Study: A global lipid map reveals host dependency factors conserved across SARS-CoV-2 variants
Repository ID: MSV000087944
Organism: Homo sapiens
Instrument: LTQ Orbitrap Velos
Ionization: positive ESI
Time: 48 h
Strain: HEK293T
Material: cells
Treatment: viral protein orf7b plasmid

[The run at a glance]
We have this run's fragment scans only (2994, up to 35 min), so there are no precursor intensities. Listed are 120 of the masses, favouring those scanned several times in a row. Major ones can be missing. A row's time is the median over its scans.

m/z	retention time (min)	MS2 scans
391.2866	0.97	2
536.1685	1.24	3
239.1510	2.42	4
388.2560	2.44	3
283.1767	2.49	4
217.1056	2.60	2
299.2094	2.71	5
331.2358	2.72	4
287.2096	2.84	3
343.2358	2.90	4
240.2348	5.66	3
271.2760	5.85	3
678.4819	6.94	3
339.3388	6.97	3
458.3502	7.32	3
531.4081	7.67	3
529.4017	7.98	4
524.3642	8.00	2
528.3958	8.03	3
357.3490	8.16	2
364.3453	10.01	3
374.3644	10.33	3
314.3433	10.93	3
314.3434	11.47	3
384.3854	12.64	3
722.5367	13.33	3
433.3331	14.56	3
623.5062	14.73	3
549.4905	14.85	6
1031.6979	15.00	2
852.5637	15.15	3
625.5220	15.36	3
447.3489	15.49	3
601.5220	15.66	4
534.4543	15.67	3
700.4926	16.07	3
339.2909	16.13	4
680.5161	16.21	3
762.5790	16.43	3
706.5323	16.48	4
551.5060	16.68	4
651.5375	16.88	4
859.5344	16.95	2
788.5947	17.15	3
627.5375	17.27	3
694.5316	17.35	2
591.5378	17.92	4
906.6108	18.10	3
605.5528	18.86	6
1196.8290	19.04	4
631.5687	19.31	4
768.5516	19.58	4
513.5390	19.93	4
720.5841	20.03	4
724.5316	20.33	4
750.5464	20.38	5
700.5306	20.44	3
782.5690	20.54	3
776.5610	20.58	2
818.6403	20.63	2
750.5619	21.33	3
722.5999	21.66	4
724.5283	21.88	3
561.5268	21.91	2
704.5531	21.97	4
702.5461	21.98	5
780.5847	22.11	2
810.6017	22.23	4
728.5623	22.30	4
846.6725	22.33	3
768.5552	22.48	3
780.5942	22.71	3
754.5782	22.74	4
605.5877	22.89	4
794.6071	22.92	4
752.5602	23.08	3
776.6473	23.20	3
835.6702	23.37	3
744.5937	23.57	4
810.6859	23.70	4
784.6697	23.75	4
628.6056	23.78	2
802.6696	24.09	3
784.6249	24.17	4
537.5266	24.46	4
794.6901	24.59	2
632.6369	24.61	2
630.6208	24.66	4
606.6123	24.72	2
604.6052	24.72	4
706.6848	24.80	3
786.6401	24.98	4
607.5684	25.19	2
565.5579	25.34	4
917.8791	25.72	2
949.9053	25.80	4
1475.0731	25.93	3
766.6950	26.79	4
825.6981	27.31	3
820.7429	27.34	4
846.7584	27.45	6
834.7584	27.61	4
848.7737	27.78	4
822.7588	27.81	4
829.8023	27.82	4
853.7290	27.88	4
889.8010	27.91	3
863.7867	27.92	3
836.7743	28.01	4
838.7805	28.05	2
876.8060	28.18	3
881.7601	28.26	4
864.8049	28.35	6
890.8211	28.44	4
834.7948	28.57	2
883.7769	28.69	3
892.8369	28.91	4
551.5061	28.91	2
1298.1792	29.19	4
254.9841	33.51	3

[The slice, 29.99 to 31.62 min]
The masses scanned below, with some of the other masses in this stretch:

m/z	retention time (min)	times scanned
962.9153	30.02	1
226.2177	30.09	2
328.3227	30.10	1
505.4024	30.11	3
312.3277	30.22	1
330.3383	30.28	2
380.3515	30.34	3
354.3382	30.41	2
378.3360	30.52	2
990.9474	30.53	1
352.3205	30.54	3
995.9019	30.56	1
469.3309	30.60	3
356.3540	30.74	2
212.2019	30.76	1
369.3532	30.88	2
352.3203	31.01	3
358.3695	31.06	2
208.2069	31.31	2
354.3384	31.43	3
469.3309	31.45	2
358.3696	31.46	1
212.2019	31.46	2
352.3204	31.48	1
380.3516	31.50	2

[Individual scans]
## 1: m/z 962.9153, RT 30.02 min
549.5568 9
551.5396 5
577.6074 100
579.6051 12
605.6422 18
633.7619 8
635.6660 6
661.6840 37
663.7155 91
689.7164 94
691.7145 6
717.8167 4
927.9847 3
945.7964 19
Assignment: Composition C61H120NO6+; not identified further. A better scan would help confirm this.

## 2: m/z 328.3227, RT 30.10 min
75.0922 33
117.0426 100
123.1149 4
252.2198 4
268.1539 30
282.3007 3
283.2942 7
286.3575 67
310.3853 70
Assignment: Ion formula probably C20H42NO2+. Much of the strong signal is not assigned to this ion.

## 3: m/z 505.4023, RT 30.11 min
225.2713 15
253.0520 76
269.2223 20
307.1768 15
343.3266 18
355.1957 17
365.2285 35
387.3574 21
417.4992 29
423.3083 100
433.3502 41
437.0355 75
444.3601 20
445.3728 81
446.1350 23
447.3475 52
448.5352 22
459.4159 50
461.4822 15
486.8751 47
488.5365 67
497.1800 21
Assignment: Ion formula probably C30H53N2O4+. A better scan would help confirm this. Much of the strong signal is not assigned to this ion.

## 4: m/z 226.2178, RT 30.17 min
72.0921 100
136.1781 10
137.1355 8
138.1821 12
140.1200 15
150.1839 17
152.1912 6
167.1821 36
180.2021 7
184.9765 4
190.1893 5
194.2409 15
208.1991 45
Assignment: Ion formula probably C14H28NO+. A better scan would help confirm this.

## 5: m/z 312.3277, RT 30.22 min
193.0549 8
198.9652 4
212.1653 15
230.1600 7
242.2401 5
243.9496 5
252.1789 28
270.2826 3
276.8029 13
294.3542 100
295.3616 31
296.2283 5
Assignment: Ion formula probably C20H42NO+. A better scan would help confirm this. Much of the strong signal is not assigned to this ion.

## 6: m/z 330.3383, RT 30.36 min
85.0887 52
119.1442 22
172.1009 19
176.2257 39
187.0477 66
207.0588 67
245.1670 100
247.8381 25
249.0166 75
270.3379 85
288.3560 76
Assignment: Ion formula probably C20H44NO2+. Much of the strong signal is not assigned to this ion.

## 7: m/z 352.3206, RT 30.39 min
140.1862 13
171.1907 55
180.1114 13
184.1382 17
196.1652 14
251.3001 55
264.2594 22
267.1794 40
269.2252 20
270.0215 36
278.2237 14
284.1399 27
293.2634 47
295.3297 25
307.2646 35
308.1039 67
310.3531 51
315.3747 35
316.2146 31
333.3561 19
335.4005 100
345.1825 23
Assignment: Ion formula probably C20H43NNaO2+. Another ion of the same compound would help confirm this. Much of the strong signal is not assigned to this ion.

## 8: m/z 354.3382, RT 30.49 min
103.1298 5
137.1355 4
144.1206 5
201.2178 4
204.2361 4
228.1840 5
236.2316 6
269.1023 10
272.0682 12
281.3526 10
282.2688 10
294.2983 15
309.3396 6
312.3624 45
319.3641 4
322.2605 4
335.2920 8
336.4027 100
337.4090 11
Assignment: Ion formula probably C22H44NO2+. Much of the strong signal is not assigned to this ion.

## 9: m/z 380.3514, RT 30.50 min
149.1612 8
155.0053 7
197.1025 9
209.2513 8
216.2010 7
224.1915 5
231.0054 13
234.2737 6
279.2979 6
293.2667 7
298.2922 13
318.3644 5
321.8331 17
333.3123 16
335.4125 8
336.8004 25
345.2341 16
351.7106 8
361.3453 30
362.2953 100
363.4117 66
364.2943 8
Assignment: Ion formula probably C22H47NNaO2+. Another ion of the same compound would help confirm this. Much of the strong signal is not assigned to this ion.

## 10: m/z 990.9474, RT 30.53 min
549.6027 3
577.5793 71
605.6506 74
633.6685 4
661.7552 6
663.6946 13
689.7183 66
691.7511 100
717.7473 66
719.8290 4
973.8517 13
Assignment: Ion formula probably C63H124NO6+.

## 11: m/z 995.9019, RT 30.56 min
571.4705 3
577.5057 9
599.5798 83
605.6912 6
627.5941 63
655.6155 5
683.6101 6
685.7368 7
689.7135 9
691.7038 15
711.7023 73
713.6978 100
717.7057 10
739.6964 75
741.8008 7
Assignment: Ion formula probably C65H119O6+. A better scan would help confirm this.

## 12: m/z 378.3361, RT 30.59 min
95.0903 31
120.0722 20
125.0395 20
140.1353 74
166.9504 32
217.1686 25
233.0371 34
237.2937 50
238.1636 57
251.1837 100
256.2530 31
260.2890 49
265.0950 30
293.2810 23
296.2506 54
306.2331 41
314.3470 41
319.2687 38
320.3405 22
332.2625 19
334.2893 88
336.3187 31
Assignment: Ion formula probably C22H45NNaO2+. Another ion of the same compound would help confirm this. Much of the strong signal is not assigned to this ion.

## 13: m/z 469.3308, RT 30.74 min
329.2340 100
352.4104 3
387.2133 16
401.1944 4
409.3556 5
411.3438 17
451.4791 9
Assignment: Ion formula probably C28H46NaO4+. A better scan would help confirm this. Much of the strong signal is not assigned to this ion.

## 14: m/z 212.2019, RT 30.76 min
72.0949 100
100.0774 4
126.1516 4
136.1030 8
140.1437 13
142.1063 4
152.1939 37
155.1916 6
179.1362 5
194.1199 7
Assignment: C13H26NO+; most likely C13H25NO as [M+H]+. No structure assigned. Much of the strong signal is not assigned to this ion.

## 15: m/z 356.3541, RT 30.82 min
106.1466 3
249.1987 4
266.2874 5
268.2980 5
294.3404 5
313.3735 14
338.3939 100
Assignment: Composition C22H46NO2+; not identified further. Much of the strong signal is not assigned to this ion.

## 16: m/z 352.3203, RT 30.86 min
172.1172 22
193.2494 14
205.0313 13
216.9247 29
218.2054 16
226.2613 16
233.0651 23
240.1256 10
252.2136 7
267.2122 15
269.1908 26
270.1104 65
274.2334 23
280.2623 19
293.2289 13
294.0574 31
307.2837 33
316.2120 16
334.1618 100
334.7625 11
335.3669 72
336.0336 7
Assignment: Ion formula probably C20H43NNaO2+. Another ion of the same compound would help confirm this. Much of the strong signal is not assigned to this ion.

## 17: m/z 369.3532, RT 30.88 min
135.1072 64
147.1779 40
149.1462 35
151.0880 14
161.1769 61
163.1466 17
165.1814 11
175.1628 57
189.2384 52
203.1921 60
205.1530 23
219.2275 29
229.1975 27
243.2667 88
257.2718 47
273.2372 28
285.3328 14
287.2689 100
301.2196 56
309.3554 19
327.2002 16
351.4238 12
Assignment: Composition C27H45+; not identified further. A better scan would help confirm this. Much of the strong signal is not assigned to this ion.

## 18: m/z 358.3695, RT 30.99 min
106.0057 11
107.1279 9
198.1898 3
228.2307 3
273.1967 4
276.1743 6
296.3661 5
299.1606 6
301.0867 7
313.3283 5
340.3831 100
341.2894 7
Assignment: Ion formula probably C22H48NO2+.

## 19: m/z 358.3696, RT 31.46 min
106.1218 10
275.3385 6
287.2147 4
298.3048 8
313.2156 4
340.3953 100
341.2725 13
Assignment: Ion formula probably C22H48NO2+.

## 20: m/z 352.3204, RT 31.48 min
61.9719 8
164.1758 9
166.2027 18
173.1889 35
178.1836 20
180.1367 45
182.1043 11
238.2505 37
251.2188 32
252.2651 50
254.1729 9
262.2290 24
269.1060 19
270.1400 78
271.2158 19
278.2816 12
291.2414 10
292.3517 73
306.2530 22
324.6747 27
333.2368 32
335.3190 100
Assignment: Ion formula probably C20H43NNaO2+. Another ion of the same compound would help confirm this. Much of the strong signal is not assigned to this ion.

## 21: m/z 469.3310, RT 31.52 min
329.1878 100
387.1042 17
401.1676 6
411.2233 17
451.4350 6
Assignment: Ion formula probably C28H46NaO4+. A better scan would help confirm this. Much of the strong signal is not assigned to this ion.

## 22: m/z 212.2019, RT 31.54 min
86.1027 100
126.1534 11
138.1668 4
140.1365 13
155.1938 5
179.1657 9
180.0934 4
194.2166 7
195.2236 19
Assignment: Ion formula probably C13H26NO+. Much of the strong signal is not assigned to this ion.

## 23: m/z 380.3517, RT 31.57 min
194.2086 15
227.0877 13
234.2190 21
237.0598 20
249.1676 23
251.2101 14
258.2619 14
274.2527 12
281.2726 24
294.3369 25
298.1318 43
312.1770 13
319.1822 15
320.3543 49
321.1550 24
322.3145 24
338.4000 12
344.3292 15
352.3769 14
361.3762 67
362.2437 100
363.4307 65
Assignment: Ion formula probably C22H47NNaO2+. Another ion of the same compound would help confirm this. Much of the strong signal is not assigned to this ion.

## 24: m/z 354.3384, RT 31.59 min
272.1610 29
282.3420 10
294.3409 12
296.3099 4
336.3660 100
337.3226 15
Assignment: Ion formula probably C22H44NO2+. Much of the strong signal is not assigned to this ion.

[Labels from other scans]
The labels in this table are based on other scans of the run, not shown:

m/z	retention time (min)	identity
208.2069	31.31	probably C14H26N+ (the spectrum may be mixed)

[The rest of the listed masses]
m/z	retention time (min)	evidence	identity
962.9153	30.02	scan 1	probably C61H120NO6+
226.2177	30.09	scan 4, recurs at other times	tentatively C14H28NO+ (perhaps background, or a peak's tail)
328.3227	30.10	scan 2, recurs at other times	tentatively C20H42NO2+ (the spectrum may be mixed) (perhaps background, or a peak's tail)
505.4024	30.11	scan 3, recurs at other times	tentatively C30H53N2O4+ (the spectrum may be mixed) (perhaps background, or a peak's tail)
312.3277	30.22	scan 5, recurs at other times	tentatively C20H42NO+ (the spectrum may be mixed) (perhaps background, or a peak's tail)
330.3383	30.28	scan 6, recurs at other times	tentatively C20H44NO2+ (the spectrum may be mixed) (perhaps background, or a peak's tail)
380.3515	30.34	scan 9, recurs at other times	tentatively C22H47NNaO2+ (the spectrum may be mixed) (perhaps background, or a peak's tail)
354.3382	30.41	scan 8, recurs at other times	tentatively C22H44NO2+ (the spectrum may be mixed) (perhaps background, or a peak's tail)
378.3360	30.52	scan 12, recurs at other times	tentatively C22H45NNaO2+ (the spectrum may be mixed) (perhaps background, or a peak's tail)
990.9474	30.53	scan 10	tentatively C63H124NO6+
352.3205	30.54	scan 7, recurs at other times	tentatively C20H43NNaO2+ (the spectrum may be mixed) (perhaps background, or a peak's tail)
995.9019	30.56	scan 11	tentatively C65H119O6+
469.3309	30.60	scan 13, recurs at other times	tentatively C28H46NaO4+ (the spectrum may be mixed) (perhaps background, or a peak's tail)
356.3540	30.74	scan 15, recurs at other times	probably C22H46NO2+ (the spectrum may be mixed) (perhaps background, or a peak's tail)
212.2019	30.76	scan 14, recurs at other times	probably C13H25NO [M+H]+ (the spectrum may be mixed) (perhaps background, or a peak's tail)
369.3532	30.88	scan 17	probably C27H45+ (the spectrum may be mixed)
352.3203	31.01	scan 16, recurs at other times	tentatively C20H43NNaO2+ (the spectrum may be mixed) (perhaps background, or a peak's tail)
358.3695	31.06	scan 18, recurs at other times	tentatively C22H48NO2+ (perhaps background, or a peak's tail)
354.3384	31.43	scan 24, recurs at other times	tentatively C22H44NO2+ (the spectrum may be mixed) (perhaps background, or a peak's tail)
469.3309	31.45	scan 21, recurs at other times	tentatively C28H46NaO4+ (the spectrum may be mixed) (perhaps background, or a peak's tail)
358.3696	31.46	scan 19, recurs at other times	tentatively C22H48NO2+ (perhaps background, or a peak's tail)
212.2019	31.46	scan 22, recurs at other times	tentatively C13H26NO+ (the spectrum may be mixed) (perhaps background, or a peak's tail)
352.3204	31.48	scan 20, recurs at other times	tentatively C20H43NNaO2+ (the spectrum may be mixed) (perhaps background, or a peak's tail)
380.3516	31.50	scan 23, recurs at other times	tentatively C22H47NNaO2+ (the spectrum may be mixed) (perhaps background, or a peak's tail)